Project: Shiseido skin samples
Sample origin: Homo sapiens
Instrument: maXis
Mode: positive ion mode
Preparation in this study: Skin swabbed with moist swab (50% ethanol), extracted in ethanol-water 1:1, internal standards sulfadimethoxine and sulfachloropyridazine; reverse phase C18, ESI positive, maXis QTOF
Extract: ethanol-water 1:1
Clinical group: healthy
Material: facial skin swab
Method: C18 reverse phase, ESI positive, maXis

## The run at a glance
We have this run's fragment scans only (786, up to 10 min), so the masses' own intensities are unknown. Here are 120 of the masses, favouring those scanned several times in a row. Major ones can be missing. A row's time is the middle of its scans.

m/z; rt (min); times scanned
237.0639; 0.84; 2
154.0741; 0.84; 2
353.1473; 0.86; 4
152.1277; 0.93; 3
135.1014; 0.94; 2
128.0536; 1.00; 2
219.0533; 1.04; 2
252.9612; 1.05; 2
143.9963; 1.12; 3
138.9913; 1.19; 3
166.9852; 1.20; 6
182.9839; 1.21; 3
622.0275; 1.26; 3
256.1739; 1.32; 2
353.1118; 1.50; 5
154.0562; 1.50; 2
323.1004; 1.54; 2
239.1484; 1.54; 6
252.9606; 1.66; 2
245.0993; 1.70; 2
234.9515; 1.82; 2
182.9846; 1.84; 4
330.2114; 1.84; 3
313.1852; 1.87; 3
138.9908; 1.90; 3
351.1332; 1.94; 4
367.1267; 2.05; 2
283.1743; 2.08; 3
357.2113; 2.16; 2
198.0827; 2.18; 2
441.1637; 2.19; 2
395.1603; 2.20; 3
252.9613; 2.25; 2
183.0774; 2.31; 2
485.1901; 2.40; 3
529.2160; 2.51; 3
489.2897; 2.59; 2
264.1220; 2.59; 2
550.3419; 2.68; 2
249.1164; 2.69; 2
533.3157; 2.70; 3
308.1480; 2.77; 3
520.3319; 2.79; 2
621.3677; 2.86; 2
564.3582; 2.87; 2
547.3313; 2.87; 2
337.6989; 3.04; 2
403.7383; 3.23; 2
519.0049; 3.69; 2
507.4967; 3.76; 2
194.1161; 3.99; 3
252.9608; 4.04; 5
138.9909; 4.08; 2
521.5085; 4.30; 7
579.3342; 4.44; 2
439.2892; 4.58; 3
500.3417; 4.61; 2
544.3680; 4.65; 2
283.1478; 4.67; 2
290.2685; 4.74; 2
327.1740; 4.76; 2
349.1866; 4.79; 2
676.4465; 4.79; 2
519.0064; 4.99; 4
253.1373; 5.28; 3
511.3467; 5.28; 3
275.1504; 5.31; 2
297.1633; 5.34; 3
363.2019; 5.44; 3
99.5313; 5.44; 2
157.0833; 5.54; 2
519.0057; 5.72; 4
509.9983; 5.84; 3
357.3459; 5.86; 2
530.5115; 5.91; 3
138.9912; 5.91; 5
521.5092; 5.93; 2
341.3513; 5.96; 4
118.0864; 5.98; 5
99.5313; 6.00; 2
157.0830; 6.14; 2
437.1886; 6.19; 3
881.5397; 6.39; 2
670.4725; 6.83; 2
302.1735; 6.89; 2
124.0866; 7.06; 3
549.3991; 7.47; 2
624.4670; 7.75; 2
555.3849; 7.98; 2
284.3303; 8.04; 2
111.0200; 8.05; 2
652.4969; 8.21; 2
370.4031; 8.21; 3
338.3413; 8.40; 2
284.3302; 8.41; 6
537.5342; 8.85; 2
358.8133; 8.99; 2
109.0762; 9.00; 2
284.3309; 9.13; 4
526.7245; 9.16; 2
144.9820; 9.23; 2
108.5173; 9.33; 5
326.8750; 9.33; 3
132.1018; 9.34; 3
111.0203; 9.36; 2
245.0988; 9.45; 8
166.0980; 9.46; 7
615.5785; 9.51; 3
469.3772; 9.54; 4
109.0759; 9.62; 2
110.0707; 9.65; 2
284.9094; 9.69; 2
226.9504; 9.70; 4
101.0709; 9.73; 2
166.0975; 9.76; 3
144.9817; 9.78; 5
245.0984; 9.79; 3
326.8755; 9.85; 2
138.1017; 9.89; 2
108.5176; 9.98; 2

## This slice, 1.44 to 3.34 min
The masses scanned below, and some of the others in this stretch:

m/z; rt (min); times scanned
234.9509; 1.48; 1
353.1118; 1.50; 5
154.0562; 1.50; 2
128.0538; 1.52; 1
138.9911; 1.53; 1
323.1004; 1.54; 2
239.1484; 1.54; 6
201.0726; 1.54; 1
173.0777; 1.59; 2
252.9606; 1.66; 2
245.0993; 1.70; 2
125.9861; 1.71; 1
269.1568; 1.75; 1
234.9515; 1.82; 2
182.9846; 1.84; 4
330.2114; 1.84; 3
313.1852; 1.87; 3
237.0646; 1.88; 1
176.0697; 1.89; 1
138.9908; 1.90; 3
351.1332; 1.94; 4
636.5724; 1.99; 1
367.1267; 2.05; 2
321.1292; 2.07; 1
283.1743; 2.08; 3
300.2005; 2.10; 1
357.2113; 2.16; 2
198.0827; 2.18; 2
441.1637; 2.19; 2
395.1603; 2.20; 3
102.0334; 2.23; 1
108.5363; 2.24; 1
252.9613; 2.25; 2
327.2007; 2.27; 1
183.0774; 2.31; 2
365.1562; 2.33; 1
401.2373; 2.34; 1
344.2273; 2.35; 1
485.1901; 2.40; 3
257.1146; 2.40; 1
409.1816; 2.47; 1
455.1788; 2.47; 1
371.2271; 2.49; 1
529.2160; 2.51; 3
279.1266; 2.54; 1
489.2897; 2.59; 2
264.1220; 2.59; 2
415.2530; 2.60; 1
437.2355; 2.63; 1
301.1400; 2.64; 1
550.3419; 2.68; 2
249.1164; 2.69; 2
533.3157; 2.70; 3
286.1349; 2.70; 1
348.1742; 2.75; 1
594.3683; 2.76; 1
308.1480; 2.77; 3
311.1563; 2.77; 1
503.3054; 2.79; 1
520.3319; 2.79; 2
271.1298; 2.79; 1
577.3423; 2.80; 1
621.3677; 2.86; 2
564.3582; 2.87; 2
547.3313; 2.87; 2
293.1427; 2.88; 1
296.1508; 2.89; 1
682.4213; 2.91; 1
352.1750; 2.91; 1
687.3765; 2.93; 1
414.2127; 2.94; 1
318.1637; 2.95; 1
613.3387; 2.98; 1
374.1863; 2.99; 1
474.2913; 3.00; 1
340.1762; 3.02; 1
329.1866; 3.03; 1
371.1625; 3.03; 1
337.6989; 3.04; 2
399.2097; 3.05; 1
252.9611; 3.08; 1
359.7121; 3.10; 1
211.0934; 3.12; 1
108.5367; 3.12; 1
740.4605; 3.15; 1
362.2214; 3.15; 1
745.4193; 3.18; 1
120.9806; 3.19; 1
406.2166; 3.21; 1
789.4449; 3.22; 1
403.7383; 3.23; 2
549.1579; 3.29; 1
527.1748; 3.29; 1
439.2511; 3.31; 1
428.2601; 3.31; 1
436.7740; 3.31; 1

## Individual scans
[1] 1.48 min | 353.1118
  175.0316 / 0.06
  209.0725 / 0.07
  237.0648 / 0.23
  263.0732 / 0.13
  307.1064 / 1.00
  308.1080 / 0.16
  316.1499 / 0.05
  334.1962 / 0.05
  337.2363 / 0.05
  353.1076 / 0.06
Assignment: Ion formula probably C19H17N2O5+. A better scan would help confirm this.
Assigned peaks: 209.0725: C13H9N2O+ | 237.0648: C14H9N2O2+ | 263.0732: C17H11O3+ | 307.1064: C18H15N2O3+

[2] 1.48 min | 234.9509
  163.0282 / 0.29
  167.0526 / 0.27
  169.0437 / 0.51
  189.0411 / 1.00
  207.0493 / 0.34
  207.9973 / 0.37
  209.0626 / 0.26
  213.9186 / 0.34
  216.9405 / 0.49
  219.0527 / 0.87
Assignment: Likely inorganic or metal-containing ion. A better scan would help confirm this.

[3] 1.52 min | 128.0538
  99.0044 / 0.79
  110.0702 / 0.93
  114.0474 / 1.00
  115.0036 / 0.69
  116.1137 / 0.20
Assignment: Ion formula probably C6H10NS+. A better scan would help confirm this. Much of the strong signal is not assigned to this ion.

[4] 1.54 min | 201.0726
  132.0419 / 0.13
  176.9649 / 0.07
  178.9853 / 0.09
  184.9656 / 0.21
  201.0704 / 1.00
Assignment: Likely inorganic or metal-containing ion. A better scan would help confirm this.

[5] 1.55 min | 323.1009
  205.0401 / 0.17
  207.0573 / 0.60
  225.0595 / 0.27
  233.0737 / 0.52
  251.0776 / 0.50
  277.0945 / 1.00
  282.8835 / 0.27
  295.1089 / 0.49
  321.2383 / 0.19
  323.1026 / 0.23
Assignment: Likely formula C18H14N2O4 ([M+H]+, ion C18H15N2O4+). A better scan would help confirm this.
Possible structures for C18H14N2O4 [M+H]+ (probability): CC(C(=O)O)N1C(=O)c2ccccc2N2C(=O)c3ccccc3C21 (in silico): 0.12 | other: 0.88
Assigned peaks: 207.0573: C13H7N2O+ | 233.0737: C15H9N2O+ | 277.0945: C17H13N2O2+ | 295.1089: C17H15N2O3+ | 323.1026: C18H15N2O4+ precursor

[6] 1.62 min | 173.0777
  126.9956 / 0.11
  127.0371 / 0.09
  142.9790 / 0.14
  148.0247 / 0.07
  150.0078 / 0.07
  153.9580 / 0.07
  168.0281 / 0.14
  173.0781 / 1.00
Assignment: Ion formula probably C6H14NaO4+. Another ion of the same compound would help confirm this.

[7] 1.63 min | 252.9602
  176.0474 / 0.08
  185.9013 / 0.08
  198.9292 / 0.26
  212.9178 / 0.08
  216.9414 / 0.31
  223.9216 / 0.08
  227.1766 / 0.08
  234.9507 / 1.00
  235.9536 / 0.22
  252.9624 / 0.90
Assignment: Likely inorganic or metal-containing ion.

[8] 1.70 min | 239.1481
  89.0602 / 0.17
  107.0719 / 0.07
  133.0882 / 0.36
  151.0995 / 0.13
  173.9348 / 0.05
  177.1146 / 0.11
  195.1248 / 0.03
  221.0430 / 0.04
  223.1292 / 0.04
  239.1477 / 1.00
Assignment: Ion formula C10H23O6+; adduct and structure open. A better scan would help confirm this.

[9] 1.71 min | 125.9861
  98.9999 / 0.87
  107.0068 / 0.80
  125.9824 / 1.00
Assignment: Likely inorganic or metal-containing ion. A better scan would help confirm this.

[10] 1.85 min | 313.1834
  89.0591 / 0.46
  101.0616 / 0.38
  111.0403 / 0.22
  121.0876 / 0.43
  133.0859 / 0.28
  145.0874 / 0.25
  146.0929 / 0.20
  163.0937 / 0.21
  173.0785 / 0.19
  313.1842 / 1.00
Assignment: Likely formula C13H28O8 ([M+H]+, ion C13H29O8+). Class: Glycerolipids. A better scan would help confirm this.
Possible structures for C13H28O8 [M+H]+ (probability): OCCOCCOCCOCC(O)COCCOCCO (in silico): 0.09 | pentaerythritol ethoxylate (3/4 EO/OH), OCCOCC(COCCO)(COCCO)COCCO: 0.05 | OCCOCCOCCOCCOCC(O)COCCO (in silico): 0.03 | other: 0.83
Assigned peaks: 89.0591: C4H9O2+ | 101.0616: C5H9O2+ | 121.0876: C5H13O3+ | 133.0859: C6H13O3+ | 145.0874: C7H13O3+ | 313.1842: C13H29O8+ precursor

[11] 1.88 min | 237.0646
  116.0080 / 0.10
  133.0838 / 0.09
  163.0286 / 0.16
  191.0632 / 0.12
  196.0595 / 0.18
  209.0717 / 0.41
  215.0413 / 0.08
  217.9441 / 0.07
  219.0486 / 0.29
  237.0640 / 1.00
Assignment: Ion formula probably C14H9N2O2+. A better scan would help confirm this.

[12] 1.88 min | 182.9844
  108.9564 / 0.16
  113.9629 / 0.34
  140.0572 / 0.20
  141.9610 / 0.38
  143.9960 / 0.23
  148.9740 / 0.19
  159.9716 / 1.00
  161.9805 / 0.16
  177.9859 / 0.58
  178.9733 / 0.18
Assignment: Likely inorganic or metal-containing ion. A better scan would help confirm this.

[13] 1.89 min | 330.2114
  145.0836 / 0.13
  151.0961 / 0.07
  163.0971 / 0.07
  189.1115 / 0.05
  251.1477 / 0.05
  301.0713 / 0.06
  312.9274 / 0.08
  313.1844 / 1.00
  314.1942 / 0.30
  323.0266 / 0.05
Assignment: Comes out with scan 10, and the two masses fit one molecule, C13H28O8, as [M+H]+ there and [M+NH4]+ here. The ion is then C13H32NO8+.
Assigned peaks: 151.0961: C6H15O4+ | 163.0971: C7H15O4+ | 251.1477: C11H23O6+ | 313.1844: C13H29O8+

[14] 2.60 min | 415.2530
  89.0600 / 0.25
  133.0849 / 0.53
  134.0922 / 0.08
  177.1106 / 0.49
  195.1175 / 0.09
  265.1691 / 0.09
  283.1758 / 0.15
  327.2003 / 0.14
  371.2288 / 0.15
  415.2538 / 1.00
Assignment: Level 3: C18H38O10 | [M+H]+ | Nonaethylene glycol or isomer | OCCOCCOCCOCCOCCOCCOCCOCCOCCO. Class: Organic oxygen compounds / Organooxygen compounds.
Assigned peaks: 89.0600: C4H9O2+ | 133.0849: C6H13O3+ | 177.1106: C8H17O4+ | 195.1175: C15H15+ | 283.1758: C12H27O7+ | 327.2003: C14H31O8+ | 371.2288: C16H35O9+ | 415.2538: C18H39O10+ precursor

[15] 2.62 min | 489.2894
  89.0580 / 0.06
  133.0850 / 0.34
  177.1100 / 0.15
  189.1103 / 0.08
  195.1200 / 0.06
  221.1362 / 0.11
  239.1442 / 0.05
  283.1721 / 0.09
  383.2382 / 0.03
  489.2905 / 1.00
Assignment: Likely formula C21H44O12 ([M+H]+, ion C21H45O12+). A better scan would help confirm this.
Assigned peaks: 89.0580: C4H9O2+ | 133.0850: C6H13O3+ | 189.1103: C9H17O4+ | 221.1362: C10H21O5+ | 239.1442: C17H19O+ | 283.1721: C12H27O7+ | 489.2905: C21H45O12+ precursor

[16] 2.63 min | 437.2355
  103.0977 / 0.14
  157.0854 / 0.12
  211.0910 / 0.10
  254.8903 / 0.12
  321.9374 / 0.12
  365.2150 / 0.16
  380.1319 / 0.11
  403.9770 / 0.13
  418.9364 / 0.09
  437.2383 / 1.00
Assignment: Appears at about the same time as scan 14, and the two masses fit one molecule, C18H38O10, as [M+H]+ there and [M+Na]+ here. So this ion is probably C18H38NaO10+.

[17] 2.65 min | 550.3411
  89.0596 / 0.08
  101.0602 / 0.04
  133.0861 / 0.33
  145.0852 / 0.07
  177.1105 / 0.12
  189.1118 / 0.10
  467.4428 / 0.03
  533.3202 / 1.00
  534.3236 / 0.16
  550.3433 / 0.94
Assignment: Likely formula C23H48O13 ([M+NH4]+, ion C23H52NO13+). Class: Glycerolipids. A better scan would help confirm this.
Possible structures for C23H48O13 [M+NH4]+ (probability): OCCOCCOCCOCCOCCOCC(O)COCCOCCOCCOCCOCCO (in silico): 0.07 | OCCOCCOCCOCCOCCOCCOCC(O)COCCOCCOCCOCCO (in silico): 0.04 | other: 0.89
Assigned peaks: 89.0596: C4H9O2+ | 101.0602: C5H9O2+ | 133.0861: C6H13O3+ | 145.0852: C7H13O3+ | 177.1105: C8H17O4+ | 189.1118: C9H17O4+ | 533.3202: C23H49O13+ | 550.3433: C23H52NO13+ precursor

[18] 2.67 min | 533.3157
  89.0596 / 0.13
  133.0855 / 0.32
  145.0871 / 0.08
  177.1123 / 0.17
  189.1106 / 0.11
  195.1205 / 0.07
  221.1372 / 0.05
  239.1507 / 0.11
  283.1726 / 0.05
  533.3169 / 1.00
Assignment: Elutes with scan 17, and the two masses fit one molecule, C23H48O13, as [M+NH4]+ there and [M+H]+ here. The ion is then C23H49O13+.
Possible structures for C23H48O13 [M+H]+ (probability): OCCOCCOCCOCCOCCOCC(O)COCCOCCOCCOCCOCCO (in silico): 0.05 | OCCOCCOCCOCCOCCOCCOCC(O)COCCOCCOCCOCCO (in silico): 0.03 | OCCOCCOCCOCC(COCCOCCO)(COCCOCCO)COCCOCCO: 0.03 | other: 0.89
Assigned peaks: 89.0596: C4H9O2+ | 133.0855: C6H13O3+ | 145.0871: C7H13O3+ | 177.1123: C8H17O4+ | 189.1106: C9H17O4+ | 221.1372: C10H21O5+ | 239.1507: C10H23O6+ | 533.3169: C23H49O13+ precursor

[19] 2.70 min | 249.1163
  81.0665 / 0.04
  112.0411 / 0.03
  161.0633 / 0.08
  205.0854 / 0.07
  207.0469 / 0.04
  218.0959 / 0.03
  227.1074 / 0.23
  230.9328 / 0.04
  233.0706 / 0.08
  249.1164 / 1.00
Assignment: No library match. No confident formula.

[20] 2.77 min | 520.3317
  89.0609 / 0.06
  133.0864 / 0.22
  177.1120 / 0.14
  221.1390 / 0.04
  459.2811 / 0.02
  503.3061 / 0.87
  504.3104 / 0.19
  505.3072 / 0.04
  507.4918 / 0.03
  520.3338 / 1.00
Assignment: Likely undecaethylene glycol, OCCOCCOCCOCCOCCOCCOCCOCCOCCOCCOCCO (C22H46O12, [M+NH4]+). Class: Organooxygen compounds.
Possible structures for C22H46O12 [M+NH4]+ (probability): undecaethylene glycol, OCCOCCOCCOCCOCCOCCOCCOCCOCCOCCOCCO: 0.86 | other: 0.14
Assigned peaks: 89.0609: C4H9O2+ (*CCOCCO) | 133.0864: C6H13O3+ (*CCOCCOCCO) | 177.1120: C8H17O4+ (*CCOCCOCCOCCO) | 221.1390: C10H21O5+ (*CCOCCOCCOCCOCCO) | 503.3061: C22H47O12+ | 520.3338: C22H50NO12+ precursor

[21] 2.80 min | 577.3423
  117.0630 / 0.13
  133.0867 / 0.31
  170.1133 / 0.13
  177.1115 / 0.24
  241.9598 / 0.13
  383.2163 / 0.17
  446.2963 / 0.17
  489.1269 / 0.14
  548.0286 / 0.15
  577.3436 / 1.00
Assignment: Ion formula probably C25H53O14+. A better scan would help confirm this.

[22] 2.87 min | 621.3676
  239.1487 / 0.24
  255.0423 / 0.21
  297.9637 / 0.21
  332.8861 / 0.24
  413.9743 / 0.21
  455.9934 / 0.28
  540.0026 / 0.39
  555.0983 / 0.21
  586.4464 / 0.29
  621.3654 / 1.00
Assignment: Ion formula probably C27H57O15+. Another ion of the same compound would help confirm this. Much of the strong signal is not assigned to this ion.

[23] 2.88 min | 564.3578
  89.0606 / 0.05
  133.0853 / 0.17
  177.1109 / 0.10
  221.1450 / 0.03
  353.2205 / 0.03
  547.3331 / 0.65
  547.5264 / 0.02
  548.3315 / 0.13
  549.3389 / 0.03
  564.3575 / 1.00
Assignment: Likely dodecaethylene glycol, OCCOCCOCCOCCOCCOCCOCCOCCOCCOCCOCCOCCO (C24H50O13, [M+NH4]+).
Possible structures for C24H50O13 [M+NH4]+ (probability): dodecaethylene glycol, OCCOCCOCCOCCOCCOCCOCCOCCOCCOCCOCCOCCO: 0.80 | other: 0.20
Assigned peaks: 89.0606: C4H9O2+ (*CCOCCO) | 133.0853: C6H13O3+ (*CCOCCOCCO) | 177.1109: C8H17O4+ (*CCOCCOCCOCCO) | 547.3331: C24H51O13+ | 548.3315: C23H50NO13+ | 564.3575: C24H54NO13+ precursor

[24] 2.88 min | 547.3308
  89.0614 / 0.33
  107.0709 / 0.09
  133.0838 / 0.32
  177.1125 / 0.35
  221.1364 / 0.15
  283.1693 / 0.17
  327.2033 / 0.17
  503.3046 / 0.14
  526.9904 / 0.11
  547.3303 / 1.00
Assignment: Comes out with scan 23, and the two masses fit one molecule, C24H50O13, as [M+NH4]+ there and [M+H]+ here. Likely dodecaethylene glycol, OCCOCCOCCOCCOCCOCCOCCOCCOCCOCCOCCOCCO (C24H50O13, [M+H]+). Class: Organooxygen compounds.
Possible structures for C24H50O13 [M+H]+ (probability): dodecaethylene glycol, OCCOCCOCCOCCOCCOCCOCCOCCOCCOCCOCCOCCO: 0.79 | other: 0.21
Assigned peaks: 89.0614: C4H9O2+ (*CCOCCO) | 107.0709: C4H11O3+ (*OCCOCCO) | 177.1125: C8H17O4+ (*CCOCCOCCOCCO) | 221.1364: C10H21O5+ (*CCOCCOCCOCCOCCO) | 283.1693: C19H23O2+ | 327.2033: C14H31O8+ (*OCCOCCOCCOCCOCCOCCOCCO) | 503.3046: C22H47O12+ | 547.3303: C24H51O13+ precursor

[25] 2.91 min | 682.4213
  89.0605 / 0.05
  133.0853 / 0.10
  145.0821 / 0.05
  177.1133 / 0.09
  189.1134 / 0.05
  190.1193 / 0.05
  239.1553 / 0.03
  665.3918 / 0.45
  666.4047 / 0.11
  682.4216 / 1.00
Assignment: Likely formula C29H60O16 ([M+NH4]+, ion C29H64NO16+).
Possible structures for C29H60O16 [M+NH4]+ (probability): OCCOCCOCCOCCOCCOCCOCCOCC(O)COCCOCCOCCOCCOCCOCCO (in silico): 0.11 | other: 0.89
Assigned peaks: 89.0605: C4H9O2+ | 133.0853: C6H13O3+ | 177.1133: C8H17O4+ | 189.1134: C9H17O4+ | 665.3918: C29H61O16+ | 682.4216: C29H64NO16+ precursor

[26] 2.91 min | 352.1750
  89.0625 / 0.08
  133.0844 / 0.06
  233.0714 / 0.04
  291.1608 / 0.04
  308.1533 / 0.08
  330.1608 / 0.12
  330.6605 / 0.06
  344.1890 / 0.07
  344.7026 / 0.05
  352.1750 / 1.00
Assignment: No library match. No confident formula.

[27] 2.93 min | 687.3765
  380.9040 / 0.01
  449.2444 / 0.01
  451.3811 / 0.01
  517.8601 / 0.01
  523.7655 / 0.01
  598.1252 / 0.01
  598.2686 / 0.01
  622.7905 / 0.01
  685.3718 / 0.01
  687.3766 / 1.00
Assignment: Comes out with scan 25, and together they fit one molecule, C29H60O16, as [M+NH4]+ there and [M+Na]+ here. So this ion is probably C29H60NaO16+.

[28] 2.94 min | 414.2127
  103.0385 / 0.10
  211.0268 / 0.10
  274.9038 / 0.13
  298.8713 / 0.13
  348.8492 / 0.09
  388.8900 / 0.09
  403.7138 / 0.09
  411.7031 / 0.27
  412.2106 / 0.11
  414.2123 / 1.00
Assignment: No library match. No confident formula. Small ions: 103.0385 C4H7O3+.

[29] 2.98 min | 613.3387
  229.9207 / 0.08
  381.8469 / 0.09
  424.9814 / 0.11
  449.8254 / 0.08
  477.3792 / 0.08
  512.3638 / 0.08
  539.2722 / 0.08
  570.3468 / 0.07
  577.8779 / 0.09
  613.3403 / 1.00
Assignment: Ion formula probably C26H54NaO14+. Another ion of the same compound would help confirm this.

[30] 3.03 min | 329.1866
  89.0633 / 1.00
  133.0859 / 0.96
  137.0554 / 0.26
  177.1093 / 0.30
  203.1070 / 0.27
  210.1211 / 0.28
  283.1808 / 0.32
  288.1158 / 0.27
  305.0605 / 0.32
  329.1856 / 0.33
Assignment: Ion formula probably C19H25N2O3+. A better scan would help confirm this. Much of the strong signal is not assigned to this ion.

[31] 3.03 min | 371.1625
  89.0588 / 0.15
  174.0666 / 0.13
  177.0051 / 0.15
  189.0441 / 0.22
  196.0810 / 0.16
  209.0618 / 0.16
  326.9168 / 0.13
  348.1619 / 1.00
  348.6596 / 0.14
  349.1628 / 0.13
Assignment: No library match. No confident formula. Small ions: 89.0588 C4H9O2+.

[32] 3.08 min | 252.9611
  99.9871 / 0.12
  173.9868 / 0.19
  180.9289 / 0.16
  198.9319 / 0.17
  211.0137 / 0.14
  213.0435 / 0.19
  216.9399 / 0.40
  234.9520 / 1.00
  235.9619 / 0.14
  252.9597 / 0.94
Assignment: Likely inorganic or metal-containing ion. A better scan would help confirm this.

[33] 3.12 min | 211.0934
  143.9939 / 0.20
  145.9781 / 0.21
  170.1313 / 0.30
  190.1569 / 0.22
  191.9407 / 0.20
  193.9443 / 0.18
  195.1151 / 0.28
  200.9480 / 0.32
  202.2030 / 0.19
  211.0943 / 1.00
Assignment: Ion formula C9H16NaO4+; adduct and structure open. Another ion of the same compound would help confirm this. Much of the strong signal is not assigned to this ion.

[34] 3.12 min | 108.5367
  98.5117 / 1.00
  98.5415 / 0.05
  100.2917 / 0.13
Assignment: Likely inorganic or metal-containing ion. A better scan would help confirm this.

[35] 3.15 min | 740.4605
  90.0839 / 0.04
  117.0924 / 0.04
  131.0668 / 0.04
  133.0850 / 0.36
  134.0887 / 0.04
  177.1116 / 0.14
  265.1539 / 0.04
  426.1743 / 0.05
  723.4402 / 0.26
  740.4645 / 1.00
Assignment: Likely HO-PEG16-OH, OCCOCCOCCOCCOCCOCCOCCOCCOCCOCCOCCOCCOCCOCCOCCOCCO (C32H66O17, [M+NH4]+).
Possible structures for C32H66O17 [M+NH4]+ (probability): HO-PEG16-OH, OCCOCCOCCOCCOCCOCCOCCOCCOCCOCCOCCOCCOCCOCCOCCOCCO: 0.83 | other: 0.17
Assigned peaks: 117.0924: C6H13O2+ | 133.0850: C6H13O3+ (*CCOCCOCCO) | 177.1116: C8H17O4+ (*CCOCCOCCOCCO) | 723.4402: C32H67O17+ | 740.4645: C32H70NO17+ precursor

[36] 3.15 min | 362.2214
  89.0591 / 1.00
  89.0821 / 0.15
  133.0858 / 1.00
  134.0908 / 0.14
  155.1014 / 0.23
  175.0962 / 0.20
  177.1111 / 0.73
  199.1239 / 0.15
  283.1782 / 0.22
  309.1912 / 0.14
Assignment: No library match. No confident formula. Small ions: 89.0591 C4H9O2+.

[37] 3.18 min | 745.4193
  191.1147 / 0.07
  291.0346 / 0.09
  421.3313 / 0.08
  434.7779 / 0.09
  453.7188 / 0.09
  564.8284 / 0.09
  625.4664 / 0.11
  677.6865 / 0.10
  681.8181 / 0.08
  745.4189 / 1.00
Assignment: Elutes with scan 35, and the two masses fit one molecule, C32H66O17, as [M+NH4]+ there and [M+Na]+ here. So this ion is probably C32H66NaO17+.

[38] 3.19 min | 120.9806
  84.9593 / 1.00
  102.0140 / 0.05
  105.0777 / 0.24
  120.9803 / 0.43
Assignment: Likely inorganic or metal-containing ion. A better scan would help confirm this.

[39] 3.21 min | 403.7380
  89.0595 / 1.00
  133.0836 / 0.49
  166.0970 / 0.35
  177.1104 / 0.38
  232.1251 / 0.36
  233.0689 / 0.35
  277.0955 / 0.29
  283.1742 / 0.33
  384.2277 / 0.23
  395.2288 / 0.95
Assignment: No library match. No confident formula. Small ions: 89.0595 C4H9O2+.

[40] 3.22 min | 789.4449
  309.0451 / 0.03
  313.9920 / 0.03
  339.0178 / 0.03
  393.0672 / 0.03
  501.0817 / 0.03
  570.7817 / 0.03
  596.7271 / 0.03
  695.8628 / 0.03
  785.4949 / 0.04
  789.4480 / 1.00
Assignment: Ion formula probably C34H70NaO18+. Another ion of the same compound would help confirm this.

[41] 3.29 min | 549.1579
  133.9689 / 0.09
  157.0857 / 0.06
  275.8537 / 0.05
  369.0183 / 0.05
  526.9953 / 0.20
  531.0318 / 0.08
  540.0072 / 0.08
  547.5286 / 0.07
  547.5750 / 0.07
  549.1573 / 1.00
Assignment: Ion formula probably C24H30NaO13+. Another ion of the same compound would help confirm this.

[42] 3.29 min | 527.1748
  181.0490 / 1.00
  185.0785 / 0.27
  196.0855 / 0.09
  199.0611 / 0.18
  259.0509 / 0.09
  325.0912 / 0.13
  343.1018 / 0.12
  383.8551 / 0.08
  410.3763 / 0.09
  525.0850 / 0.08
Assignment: Likely formula C24H30O13 ([M+H]+, ion C24H31O13+).
Possible structures for C24H30O13 [M+H]+ (probability): COc1cc(C(=O)OCC2OC(Oc3cc(OC)c(OC)c(OC)c3)C(O)C(O)C2O)cc(OC)c1O: 0.20 | COc1cc(OC)c(OC2OC(COC(=O)c3cc(OC)c(O)c(OC)c3)C(O)C(O)C2O)c(OC)c1 (in silico): 0.03 | other: 0.77
Assigned peaks: 181.0490: C9H9O4+ | 199.0611: C9H11O5+ | 325.0912: C15H17O8+ | 343.1018: C15H19O9+

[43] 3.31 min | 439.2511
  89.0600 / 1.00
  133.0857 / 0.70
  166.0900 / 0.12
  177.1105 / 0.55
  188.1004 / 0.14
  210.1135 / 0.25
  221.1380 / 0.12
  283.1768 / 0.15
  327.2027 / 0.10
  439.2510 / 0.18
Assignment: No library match. No confident formula. Small ions: 89.0600 C4H9O2+.

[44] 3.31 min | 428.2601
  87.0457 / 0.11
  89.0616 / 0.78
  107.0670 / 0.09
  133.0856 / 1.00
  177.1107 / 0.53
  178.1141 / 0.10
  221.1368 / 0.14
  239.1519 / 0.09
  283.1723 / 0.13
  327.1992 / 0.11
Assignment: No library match. No confident formula. Small ions: 89.0616 C4H9O2+, 87.0457 C4H7O2+.

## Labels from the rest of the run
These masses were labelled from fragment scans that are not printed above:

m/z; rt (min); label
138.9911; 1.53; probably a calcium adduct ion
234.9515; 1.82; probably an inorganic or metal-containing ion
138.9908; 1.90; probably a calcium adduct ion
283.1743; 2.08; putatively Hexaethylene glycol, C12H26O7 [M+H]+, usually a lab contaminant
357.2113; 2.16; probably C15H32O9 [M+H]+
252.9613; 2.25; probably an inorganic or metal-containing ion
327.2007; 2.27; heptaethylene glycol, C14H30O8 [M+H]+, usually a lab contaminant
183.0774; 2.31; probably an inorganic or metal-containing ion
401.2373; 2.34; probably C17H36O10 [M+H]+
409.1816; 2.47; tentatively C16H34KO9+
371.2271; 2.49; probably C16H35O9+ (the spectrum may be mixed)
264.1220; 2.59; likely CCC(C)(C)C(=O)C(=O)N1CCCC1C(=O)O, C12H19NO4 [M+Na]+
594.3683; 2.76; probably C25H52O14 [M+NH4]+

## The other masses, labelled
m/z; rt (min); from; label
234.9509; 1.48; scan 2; probably an inorganic or metal-containing ion
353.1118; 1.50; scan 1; tentatively C19H17N2O5+
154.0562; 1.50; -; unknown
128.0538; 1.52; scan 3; tentatively C6H10NS+ (the spectrum may be mixed)
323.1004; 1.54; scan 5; probably C18H14N2O4 [M+H]+
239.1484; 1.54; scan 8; probably C10H23O6+
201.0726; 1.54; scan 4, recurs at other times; probably an inorganic or metal-containing ion (perhaps background, or a peak's tail)
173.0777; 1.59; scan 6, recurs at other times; tentatively C6H14NaO4+ (perhaps background, or a peak's tail)
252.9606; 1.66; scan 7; probably an inorganic or metal-containing ion
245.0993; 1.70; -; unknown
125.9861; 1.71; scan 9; probably an inorganic or metal-containing ion
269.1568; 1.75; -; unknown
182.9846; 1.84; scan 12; probably an inorganic or metal-containing ion
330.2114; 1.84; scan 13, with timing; probably [M+NH4]+ of the molecule that gives 313.1852 (C13H28O8)
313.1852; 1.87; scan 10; probably C13H28O8 [M+H]+
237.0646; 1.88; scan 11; tentatively C14H9N2O2+
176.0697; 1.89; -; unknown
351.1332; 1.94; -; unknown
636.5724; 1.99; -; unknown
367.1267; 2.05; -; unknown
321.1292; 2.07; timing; probably [M+K]+ of the molecule that gives 283.1743 (putatively Hexaethylene glycol), usually a lab contaminant
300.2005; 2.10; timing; probably [M+NH4]+ of the molecule that gives 283.1743 (putatively Hexaethylene glycol), usually a lab contaminant
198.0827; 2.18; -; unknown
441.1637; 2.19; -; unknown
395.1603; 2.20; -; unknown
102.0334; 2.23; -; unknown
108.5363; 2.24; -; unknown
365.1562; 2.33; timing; probably [M+K]+ of the molecule that gives 327.2007 (heptaethylene glycol), usually a lab contaminant
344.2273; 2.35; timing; probably [M+NH4]+ of the molecule that gives 327.2007 (heptaethylene glycol), usually a lab contaminant
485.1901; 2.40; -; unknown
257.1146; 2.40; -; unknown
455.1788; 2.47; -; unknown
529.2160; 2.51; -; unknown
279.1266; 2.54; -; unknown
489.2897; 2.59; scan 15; probably C21H44O12 [M+H]+
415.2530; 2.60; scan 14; tentatively Nonaethylene glycol or an isomer, C18H38O10 [M+H]+, usually a lab contaminant
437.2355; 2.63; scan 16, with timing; probably [M+Na]+ of the molecule that gives 415.2530 (tentatively Nonaethylene glycol or an isomer), usually a lab contaminant
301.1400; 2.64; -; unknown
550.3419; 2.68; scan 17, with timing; probably [M+NH4]+ of the molecule that gives 533.3157 (C23H48O13)
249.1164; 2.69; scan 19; unknown
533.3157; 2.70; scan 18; probably C23H48O13 [M+H]+
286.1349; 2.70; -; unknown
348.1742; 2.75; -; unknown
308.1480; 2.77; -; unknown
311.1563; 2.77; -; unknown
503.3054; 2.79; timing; probably [M+H]+ of the molecule that gives 520.3319 (likely undecaethylene glycol), usually a lab contaminant
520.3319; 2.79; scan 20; likely undecaethylene glycol, C22H46O12 [M+NH4]+, usually a lab contaminant
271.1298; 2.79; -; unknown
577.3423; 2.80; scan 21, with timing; probably [M+H]+ of the molecule that gives 594.3683 (C25H52O14)
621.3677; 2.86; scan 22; tentatively C27H57O15+ (the spectrum may be mixed)
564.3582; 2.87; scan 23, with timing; probably [M+NH4]+ of the molecule that gives 547.3313 (likely dodecaethylene glycol), usually a lab contaminant
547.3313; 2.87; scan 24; likely dodecaethylene glycol, C24H50O13 [M+H]+, usually a lab contaminant
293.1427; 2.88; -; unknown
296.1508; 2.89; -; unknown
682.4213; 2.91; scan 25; probably C29H60O16 [M+NH4]+
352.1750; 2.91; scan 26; unknown
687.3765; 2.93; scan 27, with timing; probably [M+Na]+ of the molecule that gives 682.4213 (C29H60O16)
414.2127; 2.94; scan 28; unknown
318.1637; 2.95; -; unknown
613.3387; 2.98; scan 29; tentatively C26H54NaO14+
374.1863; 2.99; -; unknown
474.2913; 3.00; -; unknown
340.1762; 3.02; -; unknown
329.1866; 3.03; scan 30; tentatively C19H25N2O3+ (the spectrum may be mixed)
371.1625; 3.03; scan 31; unknown
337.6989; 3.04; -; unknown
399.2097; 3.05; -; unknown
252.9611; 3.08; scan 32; probably an inorganic or metal-containing ion
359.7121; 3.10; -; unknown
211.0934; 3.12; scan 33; probably C9H16NaO4+ (the spectrum may be mixed)
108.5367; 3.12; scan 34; probably an inorganic or metal-containing ion
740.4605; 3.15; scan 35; likely HO-PEG16-OH, C32H66O17 [M+NH4]+, usually a lab contaminant
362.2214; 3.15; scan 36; unknown
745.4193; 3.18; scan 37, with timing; probably [M+Na]+ of the molecule that gives 740.4605 (likely HO-PEG16-OH), usually a lab contaminant
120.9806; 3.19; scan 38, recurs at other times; probably an inorganic or metal-containing ion (perhaps background, or a peak's tail)
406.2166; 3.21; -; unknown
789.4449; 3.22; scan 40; tentatively C34H70NaO18+
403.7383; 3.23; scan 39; unknown
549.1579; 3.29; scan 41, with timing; probably [M+Na]+ of the molecule that gives 527.1748 (C24H30O13)
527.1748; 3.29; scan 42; probably C24H30O13 [M+H]+
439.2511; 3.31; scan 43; unknown
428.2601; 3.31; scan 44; unknown
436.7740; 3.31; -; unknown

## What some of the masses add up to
- At 1.87 min, 2 masses probably come from one molecule, C13H28O8: 313.1852 [M+H]+ and 330.2114 [M+NH4]+.
- At 2.08 min, 3 masses probably come from one molecule, putatively Hexaethylene glycol (C12H26O7), usually a lab contaminant: 283.1743 [M+H]+, 300.2005 [M+NH4]+ and 321.1292 [M+K]+.
- At 2.27 min, 3 masses probably come from one molecule, heptaethylene glycol (C14H30O8), usually a lab contaminant: 327.2007 [M+H]+, 344.2273 [M+NH4]+ and 365.1562 [M+K]+.
- At 2.60 min, 2 masses probably come from one molecule, tentatively Nonaethylene glycol or an isomer (C18H38O10), usually a lab contaminant: 415.2530 [M+H]+ and 437.2355 [M+Na]+.
- At 2.70 min, 2 masses probably come from one molecule, C23H48O13: 533.3157 [M+H]+ and 550.3419 [M+NH4]+.
- At 2.76 min, 2 masses probably come from one molecule, C25H52O14: 594.3683 [M+NH4]+ and 577.3423 [M+H]+.
- At 2.79 min, 2 masses probably come from one molecule, likely undecaethylene glycol (C22H46O12), usually a lab contaminant: 520.3319 [M+NH4]+ and 503.3054 [M+H]+.
- At 2.87 min, 2 masses probably come from one molecule, likely dodecaethylene glycol (C24H50O13), usually a lab contaminant: 547.3313 [M+H]+ and 564.3582 [M+NH4]+.
- At 2.91 min, 2 masses probably come from one molecule, C29H60O16: 682.4213 [M+NH4]+ and 687.3765 [M+Na]+.
- At 3.15 min, 2 masses probably come from one molecule, likely HO-PEG16-OH (C32H66O17), usually a lab contaminant: 740.4605 [M+NH4]+ and 745.4193 [M+Na]+.
- At 3.29 min, 2 masses probably come from one molecule, C24H30O13: 527.1748 [M+H]+ and 549.1579 [M+Na]+.